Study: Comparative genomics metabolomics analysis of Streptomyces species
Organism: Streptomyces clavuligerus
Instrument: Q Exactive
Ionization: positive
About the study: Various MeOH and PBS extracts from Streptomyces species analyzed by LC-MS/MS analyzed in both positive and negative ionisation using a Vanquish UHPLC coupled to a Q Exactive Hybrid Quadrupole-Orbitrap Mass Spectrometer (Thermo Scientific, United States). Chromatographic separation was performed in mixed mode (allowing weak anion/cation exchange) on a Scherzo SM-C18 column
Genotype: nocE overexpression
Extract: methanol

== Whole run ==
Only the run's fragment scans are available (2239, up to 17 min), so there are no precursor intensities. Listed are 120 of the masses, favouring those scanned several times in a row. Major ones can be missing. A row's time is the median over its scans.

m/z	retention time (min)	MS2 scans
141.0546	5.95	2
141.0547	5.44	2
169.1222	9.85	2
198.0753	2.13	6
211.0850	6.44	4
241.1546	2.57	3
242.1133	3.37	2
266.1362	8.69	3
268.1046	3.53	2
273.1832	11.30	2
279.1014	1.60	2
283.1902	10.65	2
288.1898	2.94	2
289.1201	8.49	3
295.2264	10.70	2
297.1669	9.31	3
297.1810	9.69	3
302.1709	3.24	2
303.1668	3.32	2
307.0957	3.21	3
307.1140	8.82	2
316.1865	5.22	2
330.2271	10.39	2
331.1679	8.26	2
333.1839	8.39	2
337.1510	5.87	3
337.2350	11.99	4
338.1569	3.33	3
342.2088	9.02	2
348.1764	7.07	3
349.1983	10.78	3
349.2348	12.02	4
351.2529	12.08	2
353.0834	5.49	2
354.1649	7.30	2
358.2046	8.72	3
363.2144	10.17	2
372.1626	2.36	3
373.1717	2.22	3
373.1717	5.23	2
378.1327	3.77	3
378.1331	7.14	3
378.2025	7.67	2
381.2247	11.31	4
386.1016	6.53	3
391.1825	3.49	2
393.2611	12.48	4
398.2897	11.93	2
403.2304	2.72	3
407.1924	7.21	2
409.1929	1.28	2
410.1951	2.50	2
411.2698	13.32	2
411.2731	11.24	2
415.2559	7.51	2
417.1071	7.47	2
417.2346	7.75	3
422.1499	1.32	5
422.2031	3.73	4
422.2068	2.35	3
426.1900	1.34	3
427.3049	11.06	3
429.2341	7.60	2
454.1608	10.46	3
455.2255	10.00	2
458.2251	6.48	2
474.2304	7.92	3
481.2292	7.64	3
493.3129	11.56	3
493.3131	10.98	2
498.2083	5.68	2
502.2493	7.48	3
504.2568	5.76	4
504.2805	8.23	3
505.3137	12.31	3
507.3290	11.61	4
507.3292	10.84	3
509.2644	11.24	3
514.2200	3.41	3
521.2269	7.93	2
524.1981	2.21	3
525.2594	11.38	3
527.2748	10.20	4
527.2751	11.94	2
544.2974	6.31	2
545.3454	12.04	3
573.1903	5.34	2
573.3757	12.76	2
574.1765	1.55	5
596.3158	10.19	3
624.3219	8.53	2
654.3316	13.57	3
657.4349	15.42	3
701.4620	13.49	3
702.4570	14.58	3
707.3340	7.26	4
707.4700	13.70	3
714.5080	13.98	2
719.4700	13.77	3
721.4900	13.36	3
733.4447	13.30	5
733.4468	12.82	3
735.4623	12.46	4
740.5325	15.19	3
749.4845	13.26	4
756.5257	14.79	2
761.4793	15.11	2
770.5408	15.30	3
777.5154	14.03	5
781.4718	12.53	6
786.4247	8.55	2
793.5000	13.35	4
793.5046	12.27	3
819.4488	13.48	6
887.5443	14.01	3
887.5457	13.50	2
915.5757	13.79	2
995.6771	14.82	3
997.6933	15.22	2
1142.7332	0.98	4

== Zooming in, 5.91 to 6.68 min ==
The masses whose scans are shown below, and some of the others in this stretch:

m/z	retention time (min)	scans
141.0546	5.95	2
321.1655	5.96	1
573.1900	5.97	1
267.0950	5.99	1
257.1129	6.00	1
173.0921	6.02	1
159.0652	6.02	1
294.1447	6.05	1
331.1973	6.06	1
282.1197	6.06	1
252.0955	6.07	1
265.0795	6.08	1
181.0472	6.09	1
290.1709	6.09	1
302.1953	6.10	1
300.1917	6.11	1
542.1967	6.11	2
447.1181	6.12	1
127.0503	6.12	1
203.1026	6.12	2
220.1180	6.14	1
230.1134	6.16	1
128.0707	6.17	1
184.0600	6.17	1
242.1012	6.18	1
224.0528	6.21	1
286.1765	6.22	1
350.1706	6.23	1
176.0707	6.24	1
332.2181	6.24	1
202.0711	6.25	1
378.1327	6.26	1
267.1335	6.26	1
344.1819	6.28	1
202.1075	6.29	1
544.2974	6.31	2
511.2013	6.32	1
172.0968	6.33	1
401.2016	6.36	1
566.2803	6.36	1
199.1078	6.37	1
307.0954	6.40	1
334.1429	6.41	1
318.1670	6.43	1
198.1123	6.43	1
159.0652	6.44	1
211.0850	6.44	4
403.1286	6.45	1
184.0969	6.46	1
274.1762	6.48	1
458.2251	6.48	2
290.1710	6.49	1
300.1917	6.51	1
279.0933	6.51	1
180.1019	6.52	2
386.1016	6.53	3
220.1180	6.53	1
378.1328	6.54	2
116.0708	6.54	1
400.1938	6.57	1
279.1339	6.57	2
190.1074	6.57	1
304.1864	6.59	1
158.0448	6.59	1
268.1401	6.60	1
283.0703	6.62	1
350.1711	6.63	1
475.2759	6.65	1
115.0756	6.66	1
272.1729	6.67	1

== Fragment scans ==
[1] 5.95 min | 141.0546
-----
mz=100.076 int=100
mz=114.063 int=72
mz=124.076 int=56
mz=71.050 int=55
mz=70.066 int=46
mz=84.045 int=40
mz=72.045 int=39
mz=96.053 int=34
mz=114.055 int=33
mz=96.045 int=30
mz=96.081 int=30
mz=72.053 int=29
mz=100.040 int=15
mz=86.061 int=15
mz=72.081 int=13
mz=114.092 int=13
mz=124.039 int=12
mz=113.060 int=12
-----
Precursor loses CO to 113.060. Small ions: 113.060 C6H9O2+, 100.040 C4H6NO2+, 96.045 C5H6NO+, 84.045 C4H6NO+. Possible markers: 84.045 (glutamate or glutamine fragment).

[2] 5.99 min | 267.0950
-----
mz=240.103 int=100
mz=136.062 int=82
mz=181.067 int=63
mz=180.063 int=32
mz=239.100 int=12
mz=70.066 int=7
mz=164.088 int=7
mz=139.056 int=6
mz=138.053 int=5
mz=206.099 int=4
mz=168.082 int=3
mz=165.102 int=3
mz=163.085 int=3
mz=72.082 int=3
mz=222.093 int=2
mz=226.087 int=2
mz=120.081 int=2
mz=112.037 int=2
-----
Composition C10H16N2NaO5+; not identified further. This ion alone may not settle the call. Much of the strong signal is not assigned to this ion.

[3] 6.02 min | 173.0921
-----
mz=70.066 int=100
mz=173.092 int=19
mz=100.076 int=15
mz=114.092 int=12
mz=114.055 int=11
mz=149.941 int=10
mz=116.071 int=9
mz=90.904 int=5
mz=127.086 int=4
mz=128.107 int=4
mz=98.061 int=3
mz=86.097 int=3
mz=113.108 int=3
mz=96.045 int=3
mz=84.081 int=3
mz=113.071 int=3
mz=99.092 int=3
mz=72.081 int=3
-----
Likely formula C7H12N2O3 ([M+H]+, ion C7H13N2O3+). Estimated probability 0.82.
Annotated peaks:
- 173.092: C7H13N2O3+ (precursor)
- 127.086: C6H11N2O+ (CH2O2 lost)
- 116.071: C5H10NO2+ (C2H3NO lost)
- 114.092: C6H12NO+ (CHNO2 lost)
- 114.055: C5H8NO2+ (C2H5NO lost)
- 100.076: C5H10NO+ (C2H3NO2 lost)
- 70.066: C4H8N+

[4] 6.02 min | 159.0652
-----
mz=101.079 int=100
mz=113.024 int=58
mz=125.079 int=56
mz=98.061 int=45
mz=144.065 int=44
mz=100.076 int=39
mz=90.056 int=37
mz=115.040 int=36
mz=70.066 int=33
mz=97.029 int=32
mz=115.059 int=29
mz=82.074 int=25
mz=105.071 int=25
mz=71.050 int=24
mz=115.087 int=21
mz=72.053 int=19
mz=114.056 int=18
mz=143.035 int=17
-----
Precursor loses C2H6O to 113.024. Small ions: 113.024 C5H5O3+, 98.061 C5H8NO+, 97.029 C5H5O2+, 90.056 C3H8NO2+.

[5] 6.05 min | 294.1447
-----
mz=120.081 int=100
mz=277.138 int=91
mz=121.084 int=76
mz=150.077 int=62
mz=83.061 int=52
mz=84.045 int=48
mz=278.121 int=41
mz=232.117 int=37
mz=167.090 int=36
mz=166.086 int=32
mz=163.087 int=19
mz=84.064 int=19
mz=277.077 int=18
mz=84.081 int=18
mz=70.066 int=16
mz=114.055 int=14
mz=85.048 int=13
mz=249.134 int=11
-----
[M+H]+ of C14H19N3O4; a weak lead is Gln-Phe, NC(=O)CCC(N)C(=O)NC(Cc1ccccc1)C(=O)O or something close to it. Estimated probability 0.51.
Annotated peaks:
- 166.086: C9H12NO2+
- 163.087: C9H11N2O+
- 120.081: C8H10N+
- 114.055: C5H8NO2+
- 84.081: C5H10N+
- 84.045: C4H6NO+
- 83.061: C4H7N2+
- 70.066: C4H8N+
Ranked candidates for C14H19N3O4 [M+H]+:
- 0.40 Gln-Phe, NC(=O)CCC(N)C(=O)NC(Cc1ccccc1)C(=O)O
- 0.60 none of these

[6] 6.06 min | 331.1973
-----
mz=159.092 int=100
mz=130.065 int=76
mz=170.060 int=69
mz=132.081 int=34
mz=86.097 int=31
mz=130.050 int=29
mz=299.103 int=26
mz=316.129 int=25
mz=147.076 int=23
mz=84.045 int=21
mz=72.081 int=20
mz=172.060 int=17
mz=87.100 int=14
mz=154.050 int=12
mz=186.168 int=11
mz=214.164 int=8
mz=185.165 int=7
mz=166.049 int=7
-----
Likely formula C14H26N4O5 ([M+H]+, ion C14H27N4O5+). A better scan would help confirm this. Estimated probability 0.89.
Annotated peaks:
- 185.165: C10H21N2O+
- 172.060: C7H10NO4+
- 170.060: C11H8NO+
- 159.092: C10H11N2+
- 154.050: C7H8NO3+
- 147.076: C5H11N2O3+
- 132.081: C9H10N+
- 130.065: C9H8N+
- 130.050: C5H8NO3+
- 86.097: C5H12N+
- 84.045: C4H6NO+
- 72.081: C4H10N+

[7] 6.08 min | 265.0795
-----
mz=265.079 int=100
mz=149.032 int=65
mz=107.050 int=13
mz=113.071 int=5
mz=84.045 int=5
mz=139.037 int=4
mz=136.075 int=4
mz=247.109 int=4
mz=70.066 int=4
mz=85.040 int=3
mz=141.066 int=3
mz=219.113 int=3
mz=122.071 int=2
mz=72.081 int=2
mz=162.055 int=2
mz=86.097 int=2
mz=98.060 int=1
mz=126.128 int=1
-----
Tentatively Thymidine, Cc1cn(C2CC(O)C(CO)O2)c(=O)[nH]c1=O (C10H14N2O5, [M+Na]+). Estimated probability 0.69.
Annotated peaks:
- 265.079: C10H14N2NaO5+ (precursor)
- 149.032: C5H6N2NaO2+
- 141.066: C6H9N2O2+
- 139.037: C5H8NaO3+
- 136.075: C8H10NO+
- 113.071: C5H9N2O+
- 107.050: C7H7O+
- 85.040: C3H5N2O+
- 84.045: C4H6NO+
- 70.066: C4H8N+
Ranked candidates for C10H14N2O5 [M+Na]+:
- 0.69 Thymidine, Cc1cn(C2CC(O)C(CO)O2)c(=O)[nH]c1=O
- 0.04 Cc1cn(C2OCC(O)C2CO)c(=O)nc1O
- 0.27 none of these

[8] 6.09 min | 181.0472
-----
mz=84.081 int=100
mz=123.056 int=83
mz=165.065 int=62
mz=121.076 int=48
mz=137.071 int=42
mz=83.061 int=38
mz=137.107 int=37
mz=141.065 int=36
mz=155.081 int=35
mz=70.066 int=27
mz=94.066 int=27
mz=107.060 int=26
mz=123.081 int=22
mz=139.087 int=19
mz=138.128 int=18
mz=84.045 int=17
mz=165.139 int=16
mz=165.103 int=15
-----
Small ions: 123.056 C6H7N2O+, 107.060 C6H7N2+.

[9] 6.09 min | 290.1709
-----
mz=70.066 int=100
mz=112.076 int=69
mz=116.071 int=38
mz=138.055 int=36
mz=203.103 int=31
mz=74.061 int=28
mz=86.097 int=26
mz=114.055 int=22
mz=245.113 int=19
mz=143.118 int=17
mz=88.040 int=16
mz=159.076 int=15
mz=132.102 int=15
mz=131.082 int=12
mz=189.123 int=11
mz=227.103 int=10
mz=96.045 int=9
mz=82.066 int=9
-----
Tentative composition C12H24N3O5+. Estimated probability 0.71.
Annotated peaks:
- 245.113: C10H17N2O5+ (C2H7N lost)
- 227.103: C10H15N2O4+
- 203.103: C8H15N2O4+ (C4H9NO lost)
- 189.123: C8H17N2O3+
- 159.076: C6H11N2O3+
- 143.118: C7H15N2O+
- 138.055: C7H8NO2+
- 132.102: C6H14NO2+
- 131.082: C5H11N2O2+
- 116.071: C5H10NO2+
- 114.055: C5H8NO2+
- 112.076: C6H10NO+
- 96.045: C5H6NO+
- 88.040: C3H6NO2+
- 86.097: C5H12N+
- 82.066: C5H8N+
- 74.061: C3H8NO+
- 70.066: C4H8N+

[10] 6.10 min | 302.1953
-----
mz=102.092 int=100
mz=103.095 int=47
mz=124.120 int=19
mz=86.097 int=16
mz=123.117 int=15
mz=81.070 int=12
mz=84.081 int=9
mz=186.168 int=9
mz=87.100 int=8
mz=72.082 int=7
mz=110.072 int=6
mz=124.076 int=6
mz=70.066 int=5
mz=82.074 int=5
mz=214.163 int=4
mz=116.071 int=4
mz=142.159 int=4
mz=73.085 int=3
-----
Tentatively CC1(C)CC(OC(=O)CCC(=O)O)CC(C)(C)N1CCO (C15H27NO5, [M+H]+). Estimated probability 0.59.
Annotated peaks:
- 124.076: C7H10NO+
- 123.117: C9H15+
- 116.071: C5H10NO2+
- 102.092: C5H12NO+
- 86.097: C5H12N+
- 84.081: C5H10N+
- 81.070: C6H9+
- 72.082: C4H10N+
- 70.066: C4H8N+
Ranked candidates for C15H27NO5 [M+H]+:
- 0.59 CC1(C)CC(OC(=O)CCC(=O)O)CC(C)(C)N1CCO
- 0.05 CC1(C)CC(O)CC(C)(C)N1CCOC(=O)CCC(=O)O
- 0.04 CCON1C(C)(C)CC(OC(=O)CCC(=O)O)CC1(C)C
- 0.03 CC(O)N1C(C)(C)CC(OC(=O)CCC(=O)O)CC1(C)C
- 0.29 none of these

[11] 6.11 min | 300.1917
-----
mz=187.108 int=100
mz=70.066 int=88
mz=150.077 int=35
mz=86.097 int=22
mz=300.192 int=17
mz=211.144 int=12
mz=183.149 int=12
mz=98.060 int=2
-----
Likely formula C14H25N3O4 ([M+H]+, ion C14H26N3O4+). Estimated probability 0.98.
Annotated peaks:
- 300.192: C14H26N3O4+ (precursor)
- 211.144: C11H19N2O2+ (C3H7NO2 lost)
- 187.108: C8H15N2O3+
- 183.149: C10H19N2O+
- 86.097: C5H12N+
- 70.066: C4H8N+
Ranked candidates for C14H25N3O4 [M+H]+:
- 0.16 Ile-Pro-Ala, CCC(C)C(N)C(=O)N1CCCC1C(=O)NC(C)C(=O)O
- 0.11 Leu-Pro-Ala, CC(C)CC(N)C(=O)N1CCCC1C(=O)NC(C)C(=O)O
- 0.73 none of these

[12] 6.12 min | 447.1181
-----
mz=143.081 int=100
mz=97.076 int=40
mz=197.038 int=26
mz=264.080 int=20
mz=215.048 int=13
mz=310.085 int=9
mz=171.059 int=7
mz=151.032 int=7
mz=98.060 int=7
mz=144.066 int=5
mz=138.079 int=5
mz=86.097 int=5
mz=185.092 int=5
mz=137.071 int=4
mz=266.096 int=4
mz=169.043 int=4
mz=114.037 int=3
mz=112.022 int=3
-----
Tentatively Cephamycin C, COC1(NC(=O)CCCC(N)C(=O)O)C(=O)N2C(C(=O)O)=C(COC(N)=O)CSC21 (C16H22N4O9S, [M+H]+). Estimated probability 0.69.
Annotated peaks:
- 310.085: C13H16N3O4S+
- 264.080: C12H14N3O2S+
- 215.048: C8H11N2O3S+
- 185.092: C8H13N2O3+
- 171.059: C7H11N2OS+
- 151.032: C7H7N2S+
- 144.066: C6H10NO3+
- 143.081: C6H11N2O2+
- 137.071: C7H9N2O+
- 98.060: C5H8NO+
- 97.076: C5H9N2+
- 86.097: C5H12N+
Ranked candidates for C16H22N4O9S [M+H]+:
- 0.69 Cephamycin C, COC1(NC(=O)CCCC(N)C(=O)O)C(=O)N2C(C(=O)O)=C(COC(N)=O)CSC21
- 0.31 none of these

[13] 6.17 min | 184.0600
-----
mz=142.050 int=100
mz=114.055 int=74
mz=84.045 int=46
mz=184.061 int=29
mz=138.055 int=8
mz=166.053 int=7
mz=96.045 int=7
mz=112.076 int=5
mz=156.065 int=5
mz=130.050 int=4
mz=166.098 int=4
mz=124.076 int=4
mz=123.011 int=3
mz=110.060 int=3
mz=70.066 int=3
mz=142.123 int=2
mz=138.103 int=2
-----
Tentatively 1-(2-carboxyethyl)-5-oxopyrrolidine-2-carboxylic acid, O=C(O)CCN1C(=O)CCC1C(=O)O (C8H11NO5, [M+H-H2O]+). Estimated probability 0.53. Class: Carboxylic acids and derivatives.
Annotated peaks:
- 184.061: C8H10NO4+ (precursor)
- 156.065: C7H10NO3+ (CO lost)
- 142.050: C6H8NO3+ (C2H2O lost)
- 138.055: C7H8NO2+ (CH2O2 lost)
- 114.055: C5H8NO2+ (C3H2O2 lost)
- 112.076: C6H10NO+ (C2O3 lost)
- 96.045: C5H6NO+ (C3H4O3 lost)
- 84.045: C4H6NO+
Ranked candidates:
- 0.53 1-(2-carboxyethyl)-5-oxopyrrolidine-2-carboxylic acid, O=C(O)CCN1C(=O)CCC1C(=O)O as [M+H-H2O]+
- 0.04 2-(1-carboxyethylamino)pentanedioic acid, CC(NC(CCC(=O)O)C(=O)O)C(=O)O as [M+H-2H2O]+
- 0.43 none of these

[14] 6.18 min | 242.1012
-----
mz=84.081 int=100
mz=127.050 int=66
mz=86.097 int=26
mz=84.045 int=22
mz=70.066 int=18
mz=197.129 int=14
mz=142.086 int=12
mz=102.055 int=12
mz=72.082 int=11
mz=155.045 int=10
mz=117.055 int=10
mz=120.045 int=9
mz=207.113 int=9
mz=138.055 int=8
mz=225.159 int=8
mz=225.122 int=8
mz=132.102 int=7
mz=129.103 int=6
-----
Small ions: 142.086 C7H12NO2+, 138.055 C7H8NO2+, 132.102 C6H14NO2+, 117.055 C5H9O3+, 102.055 C4H8NO2+, 84.081 C5H10N+, 84.045 C4H6NO+. Possible markers: 84.081 (lysine or pipecolate immonium), 84.045 (glutamate or glutamine fragment).

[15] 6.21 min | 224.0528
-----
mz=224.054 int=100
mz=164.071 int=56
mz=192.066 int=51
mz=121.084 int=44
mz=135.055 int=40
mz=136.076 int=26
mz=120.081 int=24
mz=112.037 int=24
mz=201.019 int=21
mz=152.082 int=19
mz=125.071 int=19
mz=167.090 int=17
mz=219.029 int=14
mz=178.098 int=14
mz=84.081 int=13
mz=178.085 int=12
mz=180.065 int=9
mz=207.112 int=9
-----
Composition C8H11NNaO5+; not identified further. This ion alone may not settle the call.

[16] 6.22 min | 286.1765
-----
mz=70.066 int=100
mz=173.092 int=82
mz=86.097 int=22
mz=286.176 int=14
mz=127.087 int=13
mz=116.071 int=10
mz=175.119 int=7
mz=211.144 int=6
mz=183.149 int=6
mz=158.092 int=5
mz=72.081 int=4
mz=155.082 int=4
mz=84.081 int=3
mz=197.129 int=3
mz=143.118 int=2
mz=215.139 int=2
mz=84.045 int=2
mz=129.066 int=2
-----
[M+H]+ of C13H23N3O4; a weak lead is Ile-Pro-Gly, CCC(C)C(N)C(=O)N1CCCC1C(=O)NCC(=O)O or something close to it. Estimated probability 0.50.
Annotated peaks:
- 286.176: C13H24N3O4+ (precursor)
- 211.144: C11H19N2O2+ (C2H5NO2 lost)
- 183.149: C10H19N2O+
- 173.092: C7H13N2O3+
- 158.092: C6H12N3O2+
- 155.082: C7H11N2O2+
- 127.087: C6H11N2O+
- 116.071: C5H10NO2+
- 86.097: C5H12N+
- 72.081: C4H10N+
- 70.066: C4H8N+

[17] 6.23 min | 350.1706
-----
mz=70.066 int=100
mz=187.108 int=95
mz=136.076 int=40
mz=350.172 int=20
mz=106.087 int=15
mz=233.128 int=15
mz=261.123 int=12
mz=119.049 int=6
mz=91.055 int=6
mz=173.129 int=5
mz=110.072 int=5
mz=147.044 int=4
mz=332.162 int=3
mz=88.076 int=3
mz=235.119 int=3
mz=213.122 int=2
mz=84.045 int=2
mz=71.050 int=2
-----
[M+H]+ of C17H23N3O5; a weak lead is Tyr-Pro-Ala, CC(NC(=O)C1CCCN1C(=O)C(N)Cc1ccc(O)cc1)C(=O)O or something close to it. Estimated probability 0.64.
Annotated peaks:
- 350.172: C17H24N3O5+ (precursor)
- 261.123: C14H17N2O3+ (C3H7NO2 lost)
- 233.128: C13H17N2O2+
- 187.108: C8H15N2O3+
- 173.129: C8H17N2O2+
- 136.076: C8H10NO+
- 119.049: C8H7O+
- 110.072: C5H8N3+
- 106.087: C4H12NO2+
- 91.055: C7H7+
- 70.066: C4H8N+

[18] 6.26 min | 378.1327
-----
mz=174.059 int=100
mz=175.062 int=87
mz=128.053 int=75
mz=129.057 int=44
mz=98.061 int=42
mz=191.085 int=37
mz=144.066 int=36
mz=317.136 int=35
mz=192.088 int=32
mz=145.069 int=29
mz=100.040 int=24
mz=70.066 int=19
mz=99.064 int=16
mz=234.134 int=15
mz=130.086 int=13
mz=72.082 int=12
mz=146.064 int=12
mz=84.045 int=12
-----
Tentative composition C14H24N3O7S+. Estimated probability 0.51.
Annotated peaks:
- 317.136: C13H21N2O7+ (CH3NS lost)
- 234.134: C10H20NO5+
- 191.085: C7H15N2O2S+
- 174.059: C7H12NO2S+
- 146.064: C6H12NOS+
- 145.069: C7H13OS+
- 144.066: C6H10NO3+
- 130.086: C6H12NO2+
- 129.057: C9H7N+•
- 128.053: C6H10NS+
- 100.040: C4H6NO2+
- 98.061: C5H8NO+
- 84.045: C4H6NO+
- 72.082: C4H10N+
- 70.066: C4H8N+

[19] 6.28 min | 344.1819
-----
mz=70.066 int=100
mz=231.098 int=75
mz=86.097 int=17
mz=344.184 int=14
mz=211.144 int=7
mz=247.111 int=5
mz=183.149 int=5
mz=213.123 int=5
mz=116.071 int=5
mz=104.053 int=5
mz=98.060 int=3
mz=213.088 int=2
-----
Likely formula C15H25N3O6 ([M+H]+, ion C15H26N3O6+). Estimated probability 1.00.
Annotated peaks:
- 344.184: C15H26N3O6+ (precursor)
- 231.098: C9H15N2O5+
- 213.123: C10H17N2O3+
- 211.144: C11H19N2O2+
- 183.149: C10H19N2O+
- 116.071: C5H10NO2+
- 86.097: C5H12N+
- 70.066: C4H8N+
Ranked candidates for C15H25N3O6 [M+H]+:
- 0.28 Leu-Pro-Asp, CC(C)CC(N)C(=O)N1CCCC1C(=O)NC(CC(=O)O)C(=O)O
- 0.09 Ile-Pro-Asp, CCC(C)C(N)C(=O)N1CCCC1C(=O)NC(CC(=O)O)C(=O)O
- 0.63 none of these

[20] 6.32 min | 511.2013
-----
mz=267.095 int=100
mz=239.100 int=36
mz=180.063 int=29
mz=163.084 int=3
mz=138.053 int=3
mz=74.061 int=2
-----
Tentative composition C20H32N4NaO10+. Estimated probability 0.56.
Annotated peaks:
- 267.095: C10H16N2NaO5+
- 239.100: C9H16N2NaO4+
- 180.063: C7H11NNaO3+

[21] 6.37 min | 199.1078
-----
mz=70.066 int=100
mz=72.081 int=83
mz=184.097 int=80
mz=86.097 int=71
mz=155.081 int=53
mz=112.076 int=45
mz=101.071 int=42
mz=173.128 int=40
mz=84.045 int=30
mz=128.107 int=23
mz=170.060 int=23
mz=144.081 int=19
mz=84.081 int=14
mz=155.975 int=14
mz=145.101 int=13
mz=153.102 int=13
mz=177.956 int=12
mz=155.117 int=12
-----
Likely formula C9H14N2O3 ([M+H]+, ion C9H15N2O3+). Estimated probability 0.84.
Annotated peaks:
- 155.081: C7H11N2O2+ (C2H4O lost)
- 153.102: C8H13N2O+ (CH2O2 lost)
- 128.107: C7H14NO+ (C2HNO2 lost)
- 112.076: C6H10NO+ (C3H5NO2 lost)
- 101.071: C4H9N2O+ (C5H6O2 lost)
- 86.097: C5H12N+
- 84.081: C5H10N+
- 84.045: C4H6NO+
- 72.081: C4H10N+
- 70.066: C4H8N+

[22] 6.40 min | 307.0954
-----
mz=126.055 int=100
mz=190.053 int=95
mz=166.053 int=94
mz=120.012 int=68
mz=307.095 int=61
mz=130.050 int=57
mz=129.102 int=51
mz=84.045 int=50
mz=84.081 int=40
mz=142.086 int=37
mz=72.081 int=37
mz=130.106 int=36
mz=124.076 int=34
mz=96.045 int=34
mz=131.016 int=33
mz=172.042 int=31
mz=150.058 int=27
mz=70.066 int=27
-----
Likely formula C11H18N2O6S ([M+H]+, ion C11H19N2O6S+). Estimated probability 0.80.
Annotated peaks:
- 307.095: C11H19N2O6S+ (precursor)
- 190.053: C7H12NO3S+
- 172.042: C7H10NO2S+
- 166.053: C5H12NO3S+
- 150.058: C5H12NO2S+
- 142.086: C7H12NO2+
- 131.016: C5H7O2S+
- 130.050: C5H8NO3+
- 129.102: C6H13N2O+
- 126.055: C6H8NO2+
- 124.076: C7H10NO+
- 120.012: C3H6NO2S+
- 96.045: C5H6NO+
- 84.081: C5H10N+
- 84.045: C4H6NO+
- 72.081: C4H10N+
- 70.066: C4H8N+

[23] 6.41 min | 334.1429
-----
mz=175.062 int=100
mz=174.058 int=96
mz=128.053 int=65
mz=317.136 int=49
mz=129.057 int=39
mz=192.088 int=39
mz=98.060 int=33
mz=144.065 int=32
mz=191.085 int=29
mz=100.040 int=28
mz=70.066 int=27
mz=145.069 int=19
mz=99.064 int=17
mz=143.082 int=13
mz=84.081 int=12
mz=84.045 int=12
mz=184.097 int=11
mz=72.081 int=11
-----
Small ions: 144.065 C6H10NO3+, 143.082 C6H11N2O2+, 100.040 C4H6NO2+, 98.060 C5H8NO+, 84.081 C5H10N+, 84.045 C4H6NO+, 72.081 C4H10N+.

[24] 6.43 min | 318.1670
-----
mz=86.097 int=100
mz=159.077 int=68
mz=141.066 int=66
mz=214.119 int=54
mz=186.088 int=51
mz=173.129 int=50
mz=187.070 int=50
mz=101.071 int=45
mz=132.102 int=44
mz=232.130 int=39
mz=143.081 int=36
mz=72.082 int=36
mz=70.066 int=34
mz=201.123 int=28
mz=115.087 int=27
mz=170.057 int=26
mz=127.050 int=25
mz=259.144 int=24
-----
Precursor loses C8H13NO5 to 115.087. Small ions: 173.129 C8H17N2O2+, 159.077 C6H11N2O3+, 143.081 C6H11N2O2+, 141.066 C6H9N2O2+, 132.102 C6H14NO2+, 127.050 C5H7N2O2+, 115.087 C5H11N2O+, 101.071 C4H9N2O+, 86.097 C5H12N+. Possible markers: 86.097 (leucine or isoleucine immonium).

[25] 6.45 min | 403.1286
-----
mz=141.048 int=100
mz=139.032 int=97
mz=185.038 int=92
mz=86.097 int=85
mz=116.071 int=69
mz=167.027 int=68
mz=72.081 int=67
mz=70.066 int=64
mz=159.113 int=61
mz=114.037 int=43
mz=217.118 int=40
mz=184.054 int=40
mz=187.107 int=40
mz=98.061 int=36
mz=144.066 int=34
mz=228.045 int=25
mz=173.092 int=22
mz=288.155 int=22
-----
Small ions: 173.092 C7H13N2O3+, 159.113 C7H15N2O2+, 144.066 C6H10NO3+, 116.071 C5H10NO2+, 98.061 C5H8NO+, 86.097 C5H12N+. Possible markers: 86.097 (leucine or isoleucine immonium).

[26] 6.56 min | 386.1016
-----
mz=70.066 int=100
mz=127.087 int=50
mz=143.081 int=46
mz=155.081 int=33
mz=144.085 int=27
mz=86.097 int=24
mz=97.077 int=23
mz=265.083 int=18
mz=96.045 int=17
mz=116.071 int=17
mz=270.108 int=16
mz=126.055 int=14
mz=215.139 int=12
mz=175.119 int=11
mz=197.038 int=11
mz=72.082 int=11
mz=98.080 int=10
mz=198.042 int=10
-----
Small ions: 155.081 C7H11N2O2+, 143.081 C6H11N2O2+, 127.087 C6H11N2O+, 126.055 C6H8NO2+, 116.071 C5H10NO2+, 97.077 C5H9N2+, 96.045 C5H6NO+, 86.097 C5H12N+. Possible markers: 86.097 (leucine or isoleucine immonium).

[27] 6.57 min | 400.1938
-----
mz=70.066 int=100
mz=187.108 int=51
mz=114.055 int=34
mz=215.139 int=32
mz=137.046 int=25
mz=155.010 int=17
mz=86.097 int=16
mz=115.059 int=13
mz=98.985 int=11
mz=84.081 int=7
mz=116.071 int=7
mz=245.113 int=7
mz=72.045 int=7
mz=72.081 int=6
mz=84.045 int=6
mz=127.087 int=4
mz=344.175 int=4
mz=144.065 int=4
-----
Small ions: 137.046 C5H5N4O+, 116.071 C5H10NO2+, 114.055 C5H8NO2+, 86.097 C5H12N+, 84.081 C5H10N+, 84.045 C4H6NO+. Possible markers: 86.097 (leucine or isoleucine immonium).

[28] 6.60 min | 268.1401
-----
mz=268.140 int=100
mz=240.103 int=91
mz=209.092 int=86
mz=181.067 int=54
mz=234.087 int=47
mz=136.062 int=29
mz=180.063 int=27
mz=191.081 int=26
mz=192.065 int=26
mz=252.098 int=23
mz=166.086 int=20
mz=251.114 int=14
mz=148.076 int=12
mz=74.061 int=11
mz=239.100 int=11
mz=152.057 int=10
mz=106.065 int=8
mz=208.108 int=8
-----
Precursor loses NH3 to 251.114. Small ions: 136.062 C5H6N5+. Possible markers: 136.062 (protonated adenine).

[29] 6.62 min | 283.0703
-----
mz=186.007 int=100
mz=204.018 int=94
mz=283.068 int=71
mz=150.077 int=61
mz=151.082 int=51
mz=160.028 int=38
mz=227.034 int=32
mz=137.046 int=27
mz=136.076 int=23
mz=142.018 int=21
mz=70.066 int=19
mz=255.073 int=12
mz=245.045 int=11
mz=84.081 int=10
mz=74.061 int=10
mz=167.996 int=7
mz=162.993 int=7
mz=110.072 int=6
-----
Small ions: 150.077 C6H8N5+, 137.046 C5H5N4O+, 136.076 C8H10NO+, 110.072 C5H8N3+, 84.081 C5H10N+, 74.061 C3H8NO+. Possible markers: 136.076 (tyrosine immonium).

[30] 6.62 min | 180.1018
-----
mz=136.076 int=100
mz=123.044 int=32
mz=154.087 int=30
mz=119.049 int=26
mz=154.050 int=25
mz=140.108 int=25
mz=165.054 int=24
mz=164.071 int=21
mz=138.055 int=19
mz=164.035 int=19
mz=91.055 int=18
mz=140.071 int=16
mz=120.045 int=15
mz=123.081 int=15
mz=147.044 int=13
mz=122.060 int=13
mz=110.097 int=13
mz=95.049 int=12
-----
Composition C10H14NO2+; not identified further. A better scan would help confirm this. Estimated probability 0.98.
Annotated peaks:
- 164.071: C9H10NO2+ (CH4 lost)
- 154.087: C8H12NO2+ (C2H2 lost)
- 140.071: C7H10NO2+ (C3H4 lost)
- 138.055: C7H8NO2+ (C3H6 lost)
- 136.076: C8H10NO+ (C2H4O lost)
- 123.081: C8H11O+ (C2H3NO lost)
- 123.044: C7H7O2+ (C3H7N lost)
- 122.060: C7H8NO+ (C3H6O lost)
- 120.045: C7H6NO+ (C3H8O lost)
- 119.049: C8H7O+ (C2H7NO lost)
- 110.097: C7H12N+ (C3H2O2 lost)
- 95.049: C6H7O+ (C4H7NO lost)
- 91.055: C7H7+ (C3H7NO2 lost)

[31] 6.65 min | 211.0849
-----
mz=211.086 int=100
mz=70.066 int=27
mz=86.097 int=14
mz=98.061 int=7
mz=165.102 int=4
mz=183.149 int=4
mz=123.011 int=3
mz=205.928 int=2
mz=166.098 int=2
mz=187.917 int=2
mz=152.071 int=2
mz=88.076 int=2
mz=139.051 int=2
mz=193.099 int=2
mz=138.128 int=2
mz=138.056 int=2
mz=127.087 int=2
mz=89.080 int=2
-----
Precursor loses C2H8NO4P to 70.066. Small ions: 152.071 C8H10NO2+, 139.051 C6H7N2O2+, 138.056 C7H8NO2+, 127.087 C6H11N2O+, 98.061 C5H8NO+, 88.076 C4H10NO+, 86.097 C5H12N+. Possible markers: 86.097 (leucine or isoleucine immonium).

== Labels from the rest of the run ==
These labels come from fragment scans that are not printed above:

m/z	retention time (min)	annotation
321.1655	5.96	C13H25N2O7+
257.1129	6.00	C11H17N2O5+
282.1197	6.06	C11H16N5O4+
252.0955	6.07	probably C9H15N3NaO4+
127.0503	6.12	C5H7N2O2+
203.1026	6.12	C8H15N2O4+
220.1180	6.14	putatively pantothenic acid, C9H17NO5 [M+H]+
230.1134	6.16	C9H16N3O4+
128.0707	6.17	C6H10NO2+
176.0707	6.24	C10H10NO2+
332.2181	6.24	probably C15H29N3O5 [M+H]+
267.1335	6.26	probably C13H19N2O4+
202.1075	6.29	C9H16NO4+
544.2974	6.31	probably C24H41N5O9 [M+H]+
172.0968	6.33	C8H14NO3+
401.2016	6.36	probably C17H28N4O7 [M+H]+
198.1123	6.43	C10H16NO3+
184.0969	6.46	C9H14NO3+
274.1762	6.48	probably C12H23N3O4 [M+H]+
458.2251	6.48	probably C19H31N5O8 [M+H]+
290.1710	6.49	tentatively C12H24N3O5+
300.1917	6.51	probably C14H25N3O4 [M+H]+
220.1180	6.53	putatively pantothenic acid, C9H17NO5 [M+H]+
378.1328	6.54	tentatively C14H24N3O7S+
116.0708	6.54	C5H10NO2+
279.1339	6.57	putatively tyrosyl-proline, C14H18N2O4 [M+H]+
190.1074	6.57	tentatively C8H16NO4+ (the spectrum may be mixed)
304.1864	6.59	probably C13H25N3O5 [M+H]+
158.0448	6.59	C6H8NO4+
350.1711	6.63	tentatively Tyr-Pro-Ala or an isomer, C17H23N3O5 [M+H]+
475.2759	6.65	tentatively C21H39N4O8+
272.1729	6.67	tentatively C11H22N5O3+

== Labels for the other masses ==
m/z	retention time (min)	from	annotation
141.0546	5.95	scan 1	unknown
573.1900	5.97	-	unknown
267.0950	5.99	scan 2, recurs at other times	probably C10H16N2NaO5+ (the spectrum may be mixed) (perhaps background, or a peak's tail)
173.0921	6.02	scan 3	probably C7H12N2O3 [M+H]+
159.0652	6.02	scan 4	unknown
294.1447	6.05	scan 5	tentatively Gln-Phe or an isomer, C14H19N3O4 [M+H]+
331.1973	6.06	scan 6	probably C14H26N4O5 [M+H]+
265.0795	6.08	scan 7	tentatively Thymidine, C10H14N2O5 [M+Na]+
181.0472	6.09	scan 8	unknown
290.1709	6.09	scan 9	tentatively C12H24N3O5+
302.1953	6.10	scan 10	tentatively CC1(C)CC(OC(=O)CCC(=O)O)CC(C)(C)N1CCO, C15H27NO5 [M+H]+, usually a lab contaminant
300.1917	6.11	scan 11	probably C14H25N3O4 [M+H]+
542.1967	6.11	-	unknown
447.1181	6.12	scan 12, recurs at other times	tentatively Cephamycin C, C16H22N4O9S [M+H]+ (perhaps background, or a peak's tail)
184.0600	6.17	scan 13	tentatively 1-(2-carboxyethyl)-5-oxopyrrolidine-2-carboxylic acid, C8H11NO5 [M+H-H2O]+
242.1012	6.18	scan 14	unknown
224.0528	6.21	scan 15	probably C8H11NNaO5+
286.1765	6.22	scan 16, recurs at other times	tentatively Ile-Pro-Gly or an isomer, C13H23N3O4 [M+H]+ (perhaps background, or a peak's tail)
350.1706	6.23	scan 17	tentatively Tyr-Pro-Ala or an isomer, C17H23N3O5 [M+H]+
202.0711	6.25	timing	probably [M+H]+ of the molecule that gives 184.0600 (C8H11NO5)
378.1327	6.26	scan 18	tentatively C14H24N3O7S+
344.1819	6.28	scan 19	probably C15H25N3O6 [M+H]+
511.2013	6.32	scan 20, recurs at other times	tentatively C20H32N4NaO10+ (perhaps background, or a peak's tail)
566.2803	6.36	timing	probably [M+Na]+ of the molecule that gives 544.2974 (C24H41N5O9)
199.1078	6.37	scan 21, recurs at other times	probably C9H14N2O3 [M+H]+ (perhaps background, or a peak's tail)
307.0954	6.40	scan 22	probably C11H18N2O6S [M+H]+
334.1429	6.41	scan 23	unknown
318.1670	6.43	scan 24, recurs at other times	unknown (perhaps background, or a peak's tail)
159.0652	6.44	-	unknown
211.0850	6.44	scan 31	unknown
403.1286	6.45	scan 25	unknown
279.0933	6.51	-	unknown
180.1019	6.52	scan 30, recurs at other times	probably C10H14NO2+ (perhaps background, or a peak's tail)
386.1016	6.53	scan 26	unknown
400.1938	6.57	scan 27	unknown
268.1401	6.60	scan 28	unknown
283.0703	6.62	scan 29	unknown
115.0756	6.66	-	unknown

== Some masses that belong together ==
- At 6.17 min, 2 masses probably come from one molecule, tentatively 1-(2-carboxyethyl)-5-oxopyrrolidine-2-carboxylic acid (C8H11NO5): 184.0600 [M+H-H2O]+ and 202.0711 [M+H]+.
- At 6.31 min, 2 masses probably come from one molecule, C24H41N5O9: 544.2974 [M+H]+ and 566.2803 [M+Na]+.